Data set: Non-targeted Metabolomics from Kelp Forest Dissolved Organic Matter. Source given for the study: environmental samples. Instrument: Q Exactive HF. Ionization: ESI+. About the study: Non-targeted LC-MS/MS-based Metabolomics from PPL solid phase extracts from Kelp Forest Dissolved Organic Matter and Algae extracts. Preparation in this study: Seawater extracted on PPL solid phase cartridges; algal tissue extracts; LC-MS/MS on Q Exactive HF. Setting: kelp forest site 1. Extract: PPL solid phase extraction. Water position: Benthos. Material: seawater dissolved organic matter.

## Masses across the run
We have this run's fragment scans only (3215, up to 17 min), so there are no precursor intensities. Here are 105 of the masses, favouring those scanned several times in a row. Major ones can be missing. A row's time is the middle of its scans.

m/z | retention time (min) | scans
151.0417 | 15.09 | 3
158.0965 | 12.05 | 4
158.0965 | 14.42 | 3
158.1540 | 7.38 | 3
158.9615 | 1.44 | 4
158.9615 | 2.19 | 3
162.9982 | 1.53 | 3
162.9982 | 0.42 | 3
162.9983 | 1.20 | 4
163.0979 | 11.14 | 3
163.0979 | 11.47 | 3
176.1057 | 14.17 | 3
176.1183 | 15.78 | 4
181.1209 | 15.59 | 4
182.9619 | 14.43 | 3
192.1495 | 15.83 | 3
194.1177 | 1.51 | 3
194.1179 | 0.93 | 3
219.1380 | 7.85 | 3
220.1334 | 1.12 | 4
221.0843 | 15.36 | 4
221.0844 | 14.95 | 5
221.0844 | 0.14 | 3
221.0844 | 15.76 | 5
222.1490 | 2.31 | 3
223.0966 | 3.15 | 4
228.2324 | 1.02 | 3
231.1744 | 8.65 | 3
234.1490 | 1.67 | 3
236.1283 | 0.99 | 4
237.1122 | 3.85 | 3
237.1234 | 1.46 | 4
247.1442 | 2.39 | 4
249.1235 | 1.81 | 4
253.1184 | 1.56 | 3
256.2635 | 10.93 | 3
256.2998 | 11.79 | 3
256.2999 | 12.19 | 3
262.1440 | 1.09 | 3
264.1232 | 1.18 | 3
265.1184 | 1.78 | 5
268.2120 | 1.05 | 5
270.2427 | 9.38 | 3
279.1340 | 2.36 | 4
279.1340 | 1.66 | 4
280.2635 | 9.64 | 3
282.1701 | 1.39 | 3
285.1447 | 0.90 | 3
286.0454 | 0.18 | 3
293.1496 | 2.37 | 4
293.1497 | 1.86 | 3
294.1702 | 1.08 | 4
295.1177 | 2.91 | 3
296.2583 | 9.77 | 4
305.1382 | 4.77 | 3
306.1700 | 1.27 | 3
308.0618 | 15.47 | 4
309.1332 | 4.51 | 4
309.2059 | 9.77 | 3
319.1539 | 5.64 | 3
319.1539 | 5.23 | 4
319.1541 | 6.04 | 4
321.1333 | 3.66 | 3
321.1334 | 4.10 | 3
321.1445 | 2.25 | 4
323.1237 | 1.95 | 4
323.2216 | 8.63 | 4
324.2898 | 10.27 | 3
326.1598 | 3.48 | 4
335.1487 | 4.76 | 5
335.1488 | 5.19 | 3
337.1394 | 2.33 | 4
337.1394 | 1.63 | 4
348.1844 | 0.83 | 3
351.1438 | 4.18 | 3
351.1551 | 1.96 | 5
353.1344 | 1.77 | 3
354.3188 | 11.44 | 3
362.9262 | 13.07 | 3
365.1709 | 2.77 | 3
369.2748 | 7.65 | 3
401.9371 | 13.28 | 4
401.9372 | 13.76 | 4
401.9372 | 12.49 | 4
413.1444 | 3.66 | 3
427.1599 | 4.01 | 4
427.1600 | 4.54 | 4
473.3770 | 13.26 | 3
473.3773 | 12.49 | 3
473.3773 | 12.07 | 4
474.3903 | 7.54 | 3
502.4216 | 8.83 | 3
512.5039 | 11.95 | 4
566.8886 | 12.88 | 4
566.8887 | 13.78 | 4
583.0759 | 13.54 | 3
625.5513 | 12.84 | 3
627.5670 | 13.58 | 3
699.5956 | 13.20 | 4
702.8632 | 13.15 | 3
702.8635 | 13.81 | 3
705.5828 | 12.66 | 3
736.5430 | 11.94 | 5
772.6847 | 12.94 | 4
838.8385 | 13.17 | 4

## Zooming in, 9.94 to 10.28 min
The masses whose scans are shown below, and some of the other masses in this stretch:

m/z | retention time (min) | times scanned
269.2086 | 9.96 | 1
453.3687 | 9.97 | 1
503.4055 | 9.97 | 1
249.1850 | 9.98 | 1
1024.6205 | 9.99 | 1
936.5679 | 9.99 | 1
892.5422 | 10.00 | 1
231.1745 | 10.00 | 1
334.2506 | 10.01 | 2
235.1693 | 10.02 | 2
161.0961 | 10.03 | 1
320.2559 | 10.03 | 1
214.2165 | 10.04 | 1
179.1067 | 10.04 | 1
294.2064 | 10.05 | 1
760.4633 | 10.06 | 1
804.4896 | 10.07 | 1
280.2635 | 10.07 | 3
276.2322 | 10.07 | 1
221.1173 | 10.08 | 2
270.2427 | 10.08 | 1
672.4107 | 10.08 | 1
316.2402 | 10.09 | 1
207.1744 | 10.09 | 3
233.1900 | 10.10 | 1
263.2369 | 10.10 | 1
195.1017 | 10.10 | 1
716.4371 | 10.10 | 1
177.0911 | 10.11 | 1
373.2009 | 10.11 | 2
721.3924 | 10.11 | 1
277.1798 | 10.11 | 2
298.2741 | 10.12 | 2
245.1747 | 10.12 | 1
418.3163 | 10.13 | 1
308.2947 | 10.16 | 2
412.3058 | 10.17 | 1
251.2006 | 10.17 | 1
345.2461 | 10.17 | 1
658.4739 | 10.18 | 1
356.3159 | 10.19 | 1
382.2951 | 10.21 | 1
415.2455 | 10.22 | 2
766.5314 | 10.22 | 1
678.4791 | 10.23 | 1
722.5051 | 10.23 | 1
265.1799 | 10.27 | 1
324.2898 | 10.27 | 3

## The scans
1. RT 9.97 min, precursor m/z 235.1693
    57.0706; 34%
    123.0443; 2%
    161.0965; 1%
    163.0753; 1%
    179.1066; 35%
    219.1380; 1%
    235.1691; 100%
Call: Likely 3,5-Ditert-butyl-4-hydroxybenzaldehyde, CC(C)(C)c1cc(C=O)cc(C(C)(C)C)c1O (C15H22O2, [M+H]+). (p = 0.88).
Possible structures for C15H22O2 [M+H]+ (probability):
  3,5-Ditert-butyl-4-hydroxybenzaldehyde, CC(C)(C)c1cc(C=O)cc(C(C)(C)C)c1O 88%
  3,5-Di-tert-butylsalicylaldehyde, CC(C)(C)c1cc(C=O)c(O)c(C(C)(C)C)c1 6%
  other 6%
Annotated peaks:
  235.1691 = C15H23O2+ (precursor)
  179.1066 = C11H15O2+ (piece *c1cc(C=O)cc(C(C)(C)C)c1O)
  123.0443 = C7H7O2+
  57.0706 = C4H9+ (piece *C(C)(C)C)

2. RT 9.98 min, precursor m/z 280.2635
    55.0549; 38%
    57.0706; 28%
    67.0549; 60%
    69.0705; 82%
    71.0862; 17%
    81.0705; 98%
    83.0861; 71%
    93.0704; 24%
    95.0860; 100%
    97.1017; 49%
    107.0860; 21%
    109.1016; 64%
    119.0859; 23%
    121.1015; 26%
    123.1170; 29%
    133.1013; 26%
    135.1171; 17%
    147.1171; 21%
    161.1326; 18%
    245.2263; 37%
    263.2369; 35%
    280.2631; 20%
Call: A weak lead: FA 18:2 amide, C18H33NO, [M+H]+. (p = 0.66).
Annotated peaks:
  280.2631 = C18H34NO+ (precursor)
  263.2369 = C18H31O+ (loss of NH3)
  245.2263 = C18H29+ (loss of H2O + NH3)
  147.1171 = C11H15+
  135.1171 = C10H15+
  133.1013 = C10H13+
  123.1170 = C9H15+
  121.1015 = C9H13+
  119.0859 = C9H11+
  109.1016 = C8H13+
  107.0860 = C8H11+
  97.1017 = C7H13+
  95.0860 = C7H11+
  93.0704 = C7H9+
  83.0861 = C6H11+
  81.0705 = C6H9+
  71.0862 = C5H11+
  69.0705 = C5H9+
  67.0549 = C5H7+
  57.0706 = C4H9+
  55.0549 = C4H7+

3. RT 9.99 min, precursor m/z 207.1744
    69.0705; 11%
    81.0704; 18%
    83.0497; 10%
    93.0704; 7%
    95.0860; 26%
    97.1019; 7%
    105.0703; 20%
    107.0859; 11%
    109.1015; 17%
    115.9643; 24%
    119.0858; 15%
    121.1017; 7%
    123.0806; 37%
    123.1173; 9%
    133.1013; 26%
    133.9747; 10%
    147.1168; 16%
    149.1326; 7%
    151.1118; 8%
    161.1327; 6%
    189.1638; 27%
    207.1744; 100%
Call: The ion is C14H23O+. (p = 1.00).
Annotated peaks:
  207.1744 = C14H23O+ (precursor)
  189.1638 = C14H21+ (loss of H2O)
  161.1327 = C12H17+ (loss of C2H6O)
  151.1118 = C10H15O+ (loss of C4H8)
  149.1326 = C11H17+ (loss of C3H6O)
  147.1168 = C11H15+ (loss of C3H8O)
  133.1013 = C10H13+ (loss of C4H10O)
  123.1173 = C9H15+ (loss of C5H8O)
  123.0806 = C8H11O+ (loss of C6H12)
  121.1017 = C9H13+ (loss of C5H10O)
  119.0858 = C9H11+ (loss of C5H12O)
  109.1015 = C8H13+ (loss of C6H10O)
  107.0859 = C8H11+
  105.0703 = C8H9+
  97.1019 = C7H13+
  95.0860 = C7H11+
  93.0704 = C7H9+
  83.0497 = C5H7O+
  81.0704 = C6H9+
  69.0705 = C5H9+

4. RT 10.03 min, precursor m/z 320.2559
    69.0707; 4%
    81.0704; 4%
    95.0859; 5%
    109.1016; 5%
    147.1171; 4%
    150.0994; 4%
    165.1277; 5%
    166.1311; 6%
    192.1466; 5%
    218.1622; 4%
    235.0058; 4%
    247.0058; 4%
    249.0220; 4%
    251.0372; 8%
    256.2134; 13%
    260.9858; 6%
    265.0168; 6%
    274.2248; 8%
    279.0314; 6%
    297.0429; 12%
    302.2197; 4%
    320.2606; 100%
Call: By mass alone: 109.1016 C8H13+, 95.0859 C7H11+, 81.0704 C6H9+.

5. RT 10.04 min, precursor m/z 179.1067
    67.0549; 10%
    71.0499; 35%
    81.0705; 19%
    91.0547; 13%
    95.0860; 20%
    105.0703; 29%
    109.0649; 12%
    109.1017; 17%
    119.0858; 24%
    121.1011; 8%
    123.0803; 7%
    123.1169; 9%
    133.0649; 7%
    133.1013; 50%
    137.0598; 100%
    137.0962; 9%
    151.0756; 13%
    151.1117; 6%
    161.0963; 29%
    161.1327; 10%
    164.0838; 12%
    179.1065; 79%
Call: The ion is C11H15O2+. (p = 1.00).
Annotated peaks:
  179.1065 = C11H15O2+ (precursor)
  164.0838 = C10H12O2+•
  161.0963 = C11H13O+ (loss of H2O)
  151.1117 = C10H15O+ (loss of CO)
  151.0756 = C9H11O2+ (loss of C2H4)
  137.0962 = C9H13O+ (loss of C2H2O)
  137.0598 = C8H9O2+ (loss of C3H6)
  133.1013 = C10H13+ (loss of CH2O2)
  133.0649 = C9H9O+ (loss of C2H6O)
  123.1169 = C9H15+ (loss of C2O2)
  123.0803 = C8H11O+ (loss of C3H4O)
  121.1011 = C9H13+ (loss of C2H2O2)
  119.0858 = C9H11+ (loss of C2H4O2)
  109.1017 = C8H13+ (loss of C3H2O2)
  109.0649 = C7H9O+ (loss of C4H6O)
  105.0703 = C8H9+ (loss of C3H6O2)
  95.0860 = C7H11+ (loss of C4H4O2)
  91.0547 = C7H7+ (loss of C4H8O2)
  81.0705 = C6H9+ (loss of C5H6O2)
  71.0499 = C4H7O+
  67.0549 = C5H7+

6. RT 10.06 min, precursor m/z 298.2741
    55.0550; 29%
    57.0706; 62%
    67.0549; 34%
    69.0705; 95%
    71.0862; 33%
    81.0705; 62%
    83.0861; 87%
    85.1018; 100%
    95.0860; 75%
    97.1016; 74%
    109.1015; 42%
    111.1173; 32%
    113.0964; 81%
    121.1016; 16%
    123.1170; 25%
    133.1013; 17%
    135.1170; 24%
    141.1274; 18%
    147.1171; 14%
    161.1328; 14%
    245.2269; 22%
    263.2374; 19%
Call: The ion is C18H36NO2+. (p = 1.00).
Annotated peaks:
  263.2374 = C18H31O+ (loss of H2O + NH3)
  245.2269 = C18H29+ (loss of 2 H2O + NH3)
  161.1328 = C12H17+
  147.1171 = C11H15+
  141.1274 = C9H17O+
  135.1170 = C10H15+
  133.1013 = C10H13+
  123.1170 = C9H15+
  121.1016 = C9H13+
  113.0964 = C7H13O+
  111.1173 = C8H15+
  109.1015 = C8H13+
  97.1016 = C7H13+
  95.0860 = C7H11+
  85.1018 = C6H13+
  83.0861 = C6H11+
  81.0705 = C6H9+
  71.0862 = C5H11+
  69.0705 = C5H9+
  67.0549 = C5H7+
  57.0706 = C4H9+
  55.0550 = C4H7+

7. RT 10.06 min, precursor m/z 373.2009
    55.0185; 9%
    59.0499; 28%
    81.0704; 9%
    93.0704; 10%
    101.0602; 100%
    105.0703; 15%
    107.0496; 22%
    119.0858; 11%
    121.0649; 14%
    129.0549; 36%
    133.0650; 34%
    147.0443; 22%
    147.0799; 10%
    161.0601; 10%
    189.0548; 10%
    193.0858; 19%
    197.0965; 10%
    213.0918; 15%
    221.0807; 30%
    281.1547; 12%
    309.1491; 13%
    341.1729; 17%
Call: The ion is C22H29O5+. (p = 1.00).
Annotated peaks:
  309.1491 = C20H21O3+
  281.1547 = C19H21O2+ (loss of C3H8O3)
  221.0807 = C12H13O4+
  213.0918 = C14H13O2+
  197.0965 = C14H13O+
  193.0858 = C11H13O3+
  189.0548 = C11H9O3+
  161.0601 = C10H9O2+
  147.0799 = C10H11O+
  147.0443 = C9H7O2+
  133.0650 = C9H9O+
  129.0549 = C6H9O3+
  121.0649 = C8H9O+
  119.0858 = C9H11+
  107.0496 = C7H7O+
  105.0703 = C8H9+
  101.0602 = C5H9O2+
  93.0704 = C7H9+
  81.0704 = C6H9+
  59.0499 = C3H7O+
  55.0185 = C3H3O+

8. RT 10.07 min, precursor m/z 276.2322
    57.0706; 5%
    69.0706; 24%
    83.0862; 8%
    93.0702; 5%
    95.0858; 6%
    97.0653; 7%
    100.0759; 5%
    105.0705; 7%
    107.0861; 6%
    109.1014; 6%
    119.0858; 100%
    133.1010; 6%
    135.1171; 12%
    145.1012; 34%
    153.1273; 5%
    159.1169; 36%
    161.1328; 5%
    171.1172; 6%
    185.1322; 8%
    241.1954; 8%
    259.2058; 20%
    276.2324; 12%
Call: Best ion formula, uncertain: C18H30NO+. (p = 0.78).
Annotated peaks:
  276.2324 = C18H30NO+ (precursor)
  259.2058 = C18H27O+ (loss of NH3)
  241.1954 = C18H25+ (loss of H2O + NH3)
  161.1328 = C12H17+
  159.1169 = C12H15+
  153.1273 = C10H17O+
  145.1012 = C11H13+
  135.1171 = C10H15+
  133.1010 = C10H13+
  119.0858 = C9H11+
  109.1014 = C8H13+
  107.0861 = C8H11+
  105.0705 = C8H9+
  100.0759 = C5H10NO+
  97.0653 = C6H9O+
  95.0858 = C7H11+
  93.0702 = C7H9+
  83.0862 = C6H11+
  69.0706 = C5H9+
  57.0706 = C4H9+

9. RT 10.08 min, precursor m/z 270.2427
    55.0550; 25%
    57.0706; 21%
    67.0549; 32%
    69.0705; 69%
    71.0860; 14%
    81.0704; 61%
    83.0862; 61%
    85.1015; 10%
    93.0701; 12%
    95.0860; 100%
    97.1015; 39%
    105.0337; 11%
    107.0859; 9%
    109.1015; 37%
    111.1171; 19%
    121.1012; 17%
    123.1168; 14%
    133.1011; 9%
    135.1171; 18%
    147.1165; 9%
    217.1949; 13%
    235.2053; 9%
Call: The ion is C16H32NO2+. (p = 0.99).
Annotated peaks:
  217.1949 = C16H25+ (loss of 2 H2O + NH3)
  147.1165 = C11H15+
  135.1171 = C10H15+
  133.1011 = C10H13+
  123.1168 = C9H15+
  121.1012 = C9H13+
  111.1171 = C8H15+
  109.1015 = C8H13+
  107.0859 = C8H11+
  97.1015 = C7H13+
  95.0860 = C7H11+
  93.0701 = C7H9+
  85.1015 = C6H13+
  83.0862 = C6H11+
  81.0704 = C6H9+
  71.0860 = C5H11+
  69.0705 = C5H9+
  67.0549 = C5H7+
  57.0706 = C4H9+
  55.0550 = C4H7+

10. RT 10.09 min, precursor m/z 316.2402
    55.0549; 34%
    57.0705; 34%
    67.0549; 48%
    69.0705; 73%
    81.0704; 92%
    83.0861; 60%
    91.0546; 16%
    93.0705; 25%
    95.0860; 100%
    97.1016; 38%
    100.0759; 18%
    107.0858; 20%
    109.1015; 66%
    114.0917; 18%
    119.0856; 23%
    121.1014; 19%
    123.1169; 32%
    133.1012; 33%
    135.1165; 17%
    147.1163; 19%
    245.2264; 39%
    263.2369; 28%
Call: By mass alone: 133.1012 C10H13+, 123.1169 C9H15+, 121.1014 C9H13+, 119.0856 C9H11+, 114.0917 C6H12NO+, 109.1015 C8H13+, 107.0858 C8H11+, 100.0759 C5H10NO+, 97.1016 C7H13+, 95.0860 C7H11+, 93.0705 C7H9+, 91.0546 C7H7+, 83.0861 C6H11+, 81.0704 C6H9+, 69.0705 C5H9+, 67.0549 C5H7+. Often a marker: 91.0546 (benzyl or tropylium); isomers are possible.

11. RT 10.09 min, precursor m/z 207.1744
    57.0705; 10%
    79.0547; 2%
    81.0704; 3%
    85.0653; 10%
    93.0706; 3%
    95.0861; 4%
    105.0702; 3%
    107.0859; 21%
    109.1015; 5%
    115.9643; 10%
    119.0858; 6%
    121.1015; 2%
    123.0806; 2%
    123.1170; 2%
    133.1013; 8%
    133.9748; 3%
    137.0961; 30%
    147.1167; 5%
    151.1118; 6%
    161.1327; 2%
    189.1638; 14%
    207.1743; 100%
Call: Ion C14H23O+, likely [M+H]+ of C14H22O; structure open. (p = 0.72).
Annotated peaks:
  207.1743 = C14H23O+ (precursor)
  189.1638 = C14H21+ (loss of H2O)
  161.1327 = C12H17+ (loss of C2H6O)
  151.1118 = C10H15O+ (loss of C4H8)
  147.1167 = C11H15+ (loss of C3H8O)
  137.0961 = C9H13O+ (loss of C5H10)
  133.1013 = C10H13+ (loss of C4H10O)
  123.1170 = C9H15+ (loss of C5H8O)
  123.0806 = C8H11O+ (loss of C6H12)
  121.1015 = C9H13+ (loss of C5H10O)
  119.0858 = C9H11+ (loss of C5H12O)
  109.1015 = C8H13+ (loss of C6H10O)
  107.0859 = C8H11+
  105.0702 = C8H9+
  95.0861 = C7H11+
  93.0706 = C7H9+
  85.0653 = C5H9O+
  81.0704 = C6H9+
  79.0547 = C6H7+
  57.0705 = C4H9+

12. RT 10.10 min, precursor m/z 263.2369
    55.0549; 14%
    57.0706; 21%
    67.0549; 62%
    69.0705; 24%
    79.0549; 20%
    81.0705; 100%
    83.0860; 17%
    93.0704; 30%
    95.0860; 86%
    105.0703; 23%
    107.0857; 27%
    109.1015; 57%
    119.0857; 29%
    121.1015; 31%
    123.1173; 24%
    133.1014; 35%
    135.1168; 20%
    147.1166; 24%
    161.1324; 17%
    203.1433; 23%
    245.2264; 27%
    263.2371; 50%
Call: Comes out with scan 2, and together they fit one molecule, C18H33NO, as [M+H]+ there and [M+H-NH3]+ here. So this ion is probably C18H31O+.
Annotated peaks:
  263.2371 = C18H31O+ (precursor)
  245.2264 = C18H29+ (loss of H2O)
  161.1324 = C12H17+
  147.1166 = C11H15+
  135.1168 = C10H15+
  133.1014 = C10H13+
  123.1173 = C9H15+
  121.1015 = C9H13+
  119.0857 = C9H11+
  109.1015 = C8H13+
  107.0857 = C8H11+
  105.0703 = C8H9+
  95.0860 = C7H11+
  93.0704 = C7H9+
  83.0860 = C6H11+
  81.0705 = C6H9+
  79.0549 = C6H7+
  69.0705 = C5H9+
  67.0549 = C5H7+
  57.0706 = C4H9+
  55.0549 = C4H7+

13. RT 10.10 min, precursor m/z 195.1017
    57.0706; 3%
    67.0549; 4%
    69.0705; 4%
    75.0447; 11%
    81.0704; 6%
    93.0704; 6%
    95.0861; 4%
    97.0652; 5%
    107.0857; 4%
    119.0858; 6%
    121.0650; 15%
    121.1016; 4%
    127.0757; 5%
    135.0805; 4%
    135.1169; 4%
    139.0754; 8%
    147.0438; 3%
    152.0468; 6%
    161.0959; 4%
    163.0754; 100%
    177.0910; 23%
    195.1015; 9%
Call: The ion is C11H15O3+. (p = 1.00).
Annotated peaks:
  195.1015 = C11H15O3+ (precursor)
  177.0910 = C11H13O2+ (loss of H2O)
  163.0754 = C10H11O2+ (loss of CH4O)
  139.0754 = C8H11O2+ (loss of C3H4O)
  135.0805 = C9H11O+ (loss of C2H4O2)
  127.0757 = C7H11O2+ (loss of C4H4O)
  121.0650 = C8H9O+ (loss of C3H6O2)
  119.0858 = C9H11+ (loss of C2H4O3)
  107.0857 = C8H11+ (loss of C3H4O3)
  97.0652 = C6H9O+ (loss of C5H6O2)
  95.0861 = C7H11+
  93.0704 = C7H9+
  81.0704 = C6H9+
  75.0447 = C3H7O2+
  69.0705 = C5H9+

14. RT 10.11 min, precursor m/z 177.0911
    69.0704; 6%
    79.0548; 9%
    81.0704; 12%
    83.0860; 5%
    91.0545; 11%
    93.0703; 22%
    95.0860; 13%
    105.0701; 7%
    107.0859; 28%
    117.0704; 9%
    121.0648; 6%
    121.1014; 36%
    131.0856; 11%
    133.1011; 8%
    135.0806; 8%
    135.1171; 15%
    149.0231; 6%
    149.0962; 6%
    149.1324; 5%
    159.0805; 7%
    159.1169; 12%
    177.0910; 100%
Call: The ion is C11H13O2+. (p = 1.00).
Annotated peaks:
  177.0910 = C11H13O2+ (precursor)
  159.0805 = C11H11O+ (loss of H2O)
  149.0962 = C10H13O+ (loss of CO)
  135.0806 = C9H11O+ (loss of C2H2O)
  133.1011 = C10H13+ (loss of CO2)
  131.0856 = C10H11+ (loss of CH2O2)
  121.1014 = C9H13+ (loss of C2O2)
  121.0648 = C8H9O+ (loss of C3H4O)
  117.0704 = C9H9+ (loss of C2H4O2)
  107.0859 = C8H11+ (loss of C3H2O2)
  105.0701 = C8H9+ (loss of C3H4O2)
  95.0860 = C7H11+ (loss of C4H2O2)
  93.0703 = C7H9+ (loss of C4H4O2)
  91.0545 = C7H7+ (loss of C4H6O2)
  81.0704 = C6H9+ (loss of C5H4O2)
  79.0548 = C6H7+ (loss of C5H6O2)
  69.0704 = C5H9+

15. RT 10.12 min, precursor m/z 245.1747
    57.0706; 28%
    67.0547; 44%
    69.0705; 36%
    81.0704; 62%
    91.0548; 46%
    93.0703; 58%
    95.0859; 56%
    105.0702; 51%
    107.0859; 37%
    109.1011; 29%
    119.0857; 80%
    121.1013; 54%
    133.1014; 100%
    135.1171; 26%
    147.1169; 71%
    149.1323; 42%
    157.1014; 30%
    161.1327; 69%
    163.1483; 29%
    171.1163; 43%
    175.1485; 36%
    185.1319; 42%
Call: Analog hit: 3-HYDROXY-4-(SUCCIN-2-YL)-CARYOLANE delta-LACTONE | CC12CCC3C(CC3(C)C)C3(C1)OC(=O)CC(C(=O)O)C3CC2 | [M+H]+ | delta -76.0313 | -C6H4. Likely C13H24O4, observed as [M+H]+. Treat the relationship as a lead only.
Annotated peaks:
  161.1327 = C12H17+
  157.1014 = C12H13+
  147.1169 = C11H15+
  135.1171 = C10H15+
  133.1014 = C10H13+
  121.1013 = C9H13+
  119.0857 = C9H11+
  109.1011 = C8H13+
  107.0859 = C8H11+
  105.0702 = C8H9+
  95.0859 = C7H11+
  93.0703 = C7H9+
  91.0548 = C7H7+
  81.0704 = C6H9+
  69.0705 = C5H9+
  67.0547 = C5H7+
  57.0706 = C4H9+

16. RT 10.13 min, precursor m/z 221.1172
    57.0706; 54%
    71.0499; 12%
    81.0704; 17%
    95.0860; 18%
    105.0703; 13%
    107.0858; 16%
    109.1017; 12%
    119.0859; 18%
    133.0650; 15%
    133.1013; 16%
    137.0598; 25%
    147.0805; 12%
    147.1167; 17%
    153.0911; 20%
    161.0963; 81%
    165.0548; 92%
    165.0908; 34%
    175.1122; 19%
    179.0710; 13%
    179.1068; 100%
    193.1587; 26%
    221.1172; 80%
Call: The ion is C13H17O3+. A better scan would help confirm this. (p = 0.98).
Annotated peaks:
  221.1172 = C13H17O3+ (precursor)
  179.1068 = C11H15O2+ (loss of C2H2O)
  179.0710 = C10H11O3+ (loss of C3H6)
  175.1122 = C12H15O+ (loss of CH2O2)
  165.0908 = C10H13O2+ (loss of C3H4O)
  165.0548 = C9H9O3+ (loss of C4H8)
  161.0963 = C11H13O+ (loss of C2H4O2)
  153.0911 = C9H13O2+ (loss of C4H4O)
  147.1167 = C11H15+ (loss of C2H2O3)
  147.0805 = C10H11O+ (loss of C3H6O2)
  137.0598 = C8H9O2+ (loss of C5H8O)
  133.1013 = C10H13+ (loss of C3H4O3)
  133.0650 = C9H9O+ (loss of C4H8O2)
  119.0859 = C9H11+
  109.1017 = C8H13+
  107.0858 = C8H11+
  105.0703 = C8H9+
  95.0860 = C7H11+
  81.0704 = C6H9+
  71.0499 = C4H7O+
  57.0706 = C4H9+

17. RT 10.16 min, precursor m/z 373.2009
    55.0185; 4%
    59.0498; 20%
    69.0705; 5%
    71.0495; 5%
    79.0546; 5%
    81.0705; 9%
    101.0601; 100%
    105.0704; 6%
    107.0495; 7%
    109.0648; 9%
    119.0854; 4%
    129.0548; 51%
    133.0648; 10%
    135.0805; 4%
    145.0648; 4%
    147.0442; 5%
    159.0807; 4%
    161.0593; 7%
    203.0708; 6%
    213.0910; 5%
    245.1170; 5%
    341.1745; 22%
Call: The ion is C22H29O5+. (p = 1.00).
Annotated peaks:
  245.1170 = C15H17O3+
  213.0910 = C14H13O2+
  203.0708 = C12H11O3+
  161.0593 = C10H9O2+
  159.0807 = C11H11O+
  147.0442 = C9H7O2+
  145.0648 = C10H9O+
  135.0805 = C9H11O+
  133.0648 = C9H9O+
  129.0548 = C6H9O3+
  119.0854 = C9H11+
  109.0648 = C7H9O+
  107.0495 = C7H7O+
  105.0704 = C8H9+
  101.0601 = C5H9O2+
  81.0705 = C6H9+
  79.0546 = C6H7+
  71.0495 = C4H7O+
  69.0705 = C5H9+
  59.0498 = C3H7O+
  55.0185 = C3H3O+

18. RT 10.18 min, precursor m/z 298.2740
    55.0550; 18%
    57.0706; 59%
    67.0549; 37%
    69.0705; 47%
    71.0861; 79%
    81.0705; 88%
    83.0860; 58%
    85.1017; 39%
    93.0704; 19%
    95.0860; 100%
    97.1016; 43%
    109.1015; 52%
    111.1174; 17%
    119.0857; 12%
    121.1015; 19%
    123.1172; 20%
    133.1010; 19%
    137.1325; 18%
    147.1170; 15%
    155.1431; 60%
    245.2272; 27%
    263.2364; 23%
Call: The ion is C18H36NO2+. (p = 1.00).
Annotated peaks:
  245.2272 = C18H29+ (loss of 2 H2O + NH3)
  155.1431 = C10H19O+
  147.1170 = C11H15+
  137.1325 = C10H17+
  133.1010 = C10H13+
  123.1172 = C9H15+
  121.1015 = C9H13+
  119.0857 = C9H11+
  111.1174 = C8H15+
  109.1015 = C8H13+
  97.1016 = C7H13+
  95.0860 = C7H11+
  93.0704 = C7H9+
  85.1017 = C6H13+
  83.0860 = C6H11+
  81.0705 = C6H9+
  71.0861 = C5H11+
  69.0705 = C5H9+
  67.0549 = C5H7+
  57.0706 = C4H9+
  55.0550 = C4H7+

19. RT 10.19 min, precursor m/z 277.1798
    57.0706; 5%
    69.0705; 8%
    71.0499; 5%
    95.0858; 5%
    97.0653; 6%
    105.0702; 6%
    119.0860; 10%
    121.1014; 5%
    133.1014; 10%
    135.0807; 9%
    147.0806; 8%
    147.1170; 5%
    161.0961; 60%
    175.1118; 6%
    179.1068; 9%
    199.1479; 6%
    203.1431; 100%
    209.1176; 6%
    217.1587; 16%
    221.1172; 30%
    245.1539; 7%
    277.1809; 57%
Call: The ion is C17H25O3+. (p = 1.00).
Annotated peaks:
  277.1809 = C17H25O3+ (precursor)
  245.1539 = C16H21O2+ (loss of CH4O)
  221.1172 = C13H17O3+ (loss of C4H8)
  217.1587 = C15H21O+ (loss of C2H4O2)
  209.1176 = C12H17O3+ (loss of C5H8)
  203.1431 = C14H19O+ (loss of C3H6O2)
  199.1479 = C15H19+ (loss of C2H6O3)
  179.1068 = C11H15O2+ (loss of C6H10O)
  175.1118 = C12H15O+
  161.0961 = C11H13O+
  147.1170 = C11H15+
  147.0806 = C10H11O+
  135.0807 = C9H11O+
  133.1014 = C10H13+
  121.1014 = C9H13+
  119.0860 = C9H11+
  105.0702 = C8H9+
  97.0653 = C6H9O+
  95.0858 = C7H11+
  71.0499 = C4H7O+
  69.0705 = C5H9+
  57.0706 = C4H9+

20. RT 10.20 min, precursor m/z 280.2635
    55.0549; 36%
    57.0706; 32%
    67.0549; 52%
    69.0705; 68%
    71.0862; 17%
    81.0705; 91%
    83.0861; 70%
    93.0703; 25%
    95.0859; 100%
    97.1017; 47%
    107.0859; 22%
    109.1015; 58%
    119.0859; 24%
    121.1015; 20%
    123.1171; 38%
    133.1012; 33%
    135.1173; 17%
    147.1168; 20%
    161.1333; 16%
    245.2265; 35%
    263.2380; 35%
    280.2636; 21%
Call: A weak lead: FA 18:2 amide, C18H33NO, [M+H]+. (p = 0.66).
Annotated peaks:
  280.2636 = C18H34NO+ (precursor)
  263.2380 = C18H31O+ (loss of NH3)
  245.2265 = C18H29+ (loss of H2O + NH3)
  147.1168 = C11H15+
  135.1173 = C10H15+
  133.1012 = C10H13+
  123.1171 = C9H15+
  121.1015 = C9H13+
  119.0859 = C9H11+
  109.1015 = C8H13+
  107.0859 = C8H11+
  97.1017 = C7H13+
  95.0859 = C7H11+
  93.0703 = C7H9+
  83.0861 = C6H11+
  81.0705 = C6H9+
  71.0862 = C5H11+
  69.0705 = C5H9+
  67.0549 = C5H7+
  57.0706 = C4H9+
  55.0549 = C4H7+

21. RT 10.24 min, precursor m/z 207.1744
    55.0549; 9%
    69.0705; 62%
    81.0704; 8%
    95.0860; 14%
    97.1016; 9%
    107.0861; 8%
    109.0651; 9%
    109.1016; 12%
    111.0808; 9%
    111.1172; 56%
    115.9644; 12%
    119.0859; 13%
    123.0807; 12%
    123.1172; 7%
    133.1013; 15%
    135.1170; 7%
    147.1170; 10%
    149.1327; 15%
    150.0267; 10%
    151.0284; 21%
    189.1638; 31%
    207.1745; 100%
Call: The ion is C14H23O+. (p = 1.00).
Annotated peaks:
  207.1745 = C14H23O+ (precursor)
  189.1638 = C14H21+ (loss of H2O)
  149.1327 = C11H17+ (loss of C3H6O)
  147.1170 = C11H15+ (loss of C3H8O)
  135.1170 = C10H15+ (loss of C4H8O)
  133.1013 = C10H13+ (loss of C4H10O)
  123.1172 = C9H15+ (loss of C5H8O)
  123.0807 = C8H11O+ (loss of C6H12)
  119.0859 = C9H11+ (loss of C5H12O)
  111.1172 = C8H15+ (loss of C6H8O)
  111.0808 = C7H11O+ (loss of C7H12)
  109.1016 = C8H13+ (loss of C6H10O)
  109.0651 = C7H9O+ (loss of C7H14)
  107.0861 = C8H11+
  97.1016 = C7H13+
  95.0860 = C7H11+
  81.0704 = C6H9+
  69.0705 = C5H9+
  55.0549 = C4H7+

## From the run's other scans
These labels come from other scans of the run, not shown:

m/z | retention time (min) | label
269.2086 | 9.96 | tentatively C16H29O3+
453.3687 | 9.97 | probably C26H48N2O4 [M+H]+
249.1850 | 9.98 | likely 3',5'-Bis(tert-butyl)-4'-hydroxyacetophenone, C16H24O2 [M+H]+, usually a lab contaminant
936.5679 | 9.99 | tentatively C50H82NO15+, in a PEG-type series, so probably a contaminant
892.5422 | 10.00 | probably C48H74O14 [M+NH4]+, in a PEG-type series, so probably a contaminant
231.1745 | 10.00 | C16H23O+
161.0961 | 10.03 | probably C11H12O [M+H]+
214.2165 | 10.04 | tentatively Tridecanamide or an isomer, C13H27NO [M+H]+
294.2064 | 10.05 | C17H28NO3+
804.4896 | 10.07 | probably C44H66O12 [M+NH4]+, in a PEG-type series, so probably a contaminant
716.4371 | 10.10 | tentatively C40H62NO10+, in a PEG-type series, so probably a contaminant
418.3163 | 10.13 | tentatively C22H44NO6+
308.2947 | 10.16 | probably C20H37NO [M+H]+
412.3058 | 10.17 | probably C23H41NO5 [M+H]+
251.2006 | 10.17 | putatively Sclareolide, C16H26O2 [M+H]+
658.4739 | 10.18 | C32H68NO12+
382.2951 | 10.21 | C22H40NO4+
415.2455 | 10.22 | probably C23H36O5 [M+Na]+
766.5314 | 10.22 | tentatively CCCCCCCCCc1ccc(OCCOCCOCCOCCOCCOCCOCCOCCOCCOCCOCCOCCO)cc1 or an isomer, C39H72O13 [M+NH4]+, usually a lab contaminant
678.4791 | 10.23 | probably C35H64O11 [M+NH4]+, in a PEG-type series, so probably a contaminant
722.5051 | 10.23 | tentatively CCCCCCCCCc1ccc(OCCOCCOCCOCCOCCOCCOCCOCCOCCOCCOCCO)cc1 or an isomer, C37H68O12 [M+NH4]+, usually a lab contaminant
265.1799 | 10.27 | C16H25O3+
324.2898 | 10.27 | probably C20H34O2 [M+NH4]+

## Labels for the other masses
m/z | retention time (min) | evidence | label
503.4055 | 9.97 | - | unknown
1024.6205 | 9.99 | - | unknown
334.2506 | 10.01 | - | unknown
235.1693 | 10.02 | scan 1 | likely 3,5-Ditert-butyl-4-hydroxybenzaldehyde, C15H22O2 [M+H]+, usually a lab contaminant
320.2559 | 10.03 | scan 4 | unknown
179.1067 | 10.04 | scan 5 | C11H15O2+
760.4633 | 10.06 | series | likely a PEG-type polymer or detergent, in a series with steps of C2H4O
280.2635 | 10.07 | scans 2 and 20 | tentatively FA 18:2 amide, C18H33NO [M+H]+
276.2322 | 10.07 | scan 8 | tentatively C18H30NO+
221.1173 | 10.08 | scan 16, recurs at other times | probably C13H17O3+ (perhaps background, or a peak's tail)
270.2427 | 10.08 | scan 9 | C16H32NO2+
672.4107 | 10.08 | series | likely a PEG-type polymer or detergent, in a series with steps of C2H4O
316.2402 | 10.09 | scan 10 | unknown
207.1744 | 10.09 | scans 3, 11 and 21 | probably C14H22O [M+H]+
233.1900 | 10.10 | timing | probably [M+H-H2O]+ of the molecule that gives 251.2006 (putatively Sclareolide)
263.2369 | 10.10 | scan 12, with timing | probably [M+H-NH3]+ of the molecule that gives 280.2635 (tentatively FA 18:2 amide)
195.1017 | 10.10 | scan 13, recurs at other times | C11H15O3+ (perhaps background, or a peak's tail)
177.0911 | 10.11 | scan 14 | C11H13O2+
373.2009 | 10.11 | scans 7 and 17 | C22H29O5+
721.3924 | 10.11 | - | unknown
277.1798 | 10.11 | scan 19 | C17H25O3+
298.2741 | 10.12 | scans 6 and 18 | C18H36NO2+
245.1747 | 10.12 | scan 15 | probably C13H24O4 [M+H]+
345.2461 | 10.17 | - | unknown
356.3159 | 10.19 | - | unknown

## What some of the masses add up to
- At 10.07 min, 2 masses probably come from one molecule, tentatively FA 18:2 amide (C18H33NO): 280.2635 [M+H]+ and 263.2369 [M+H-NH3]+.
- At 10.17 min, 2 masses probably come from one molecule, putatively Sclareolide (C16H26O2): 251.2006 [M+H]+ and 233.1900 [M+H-H2O]+.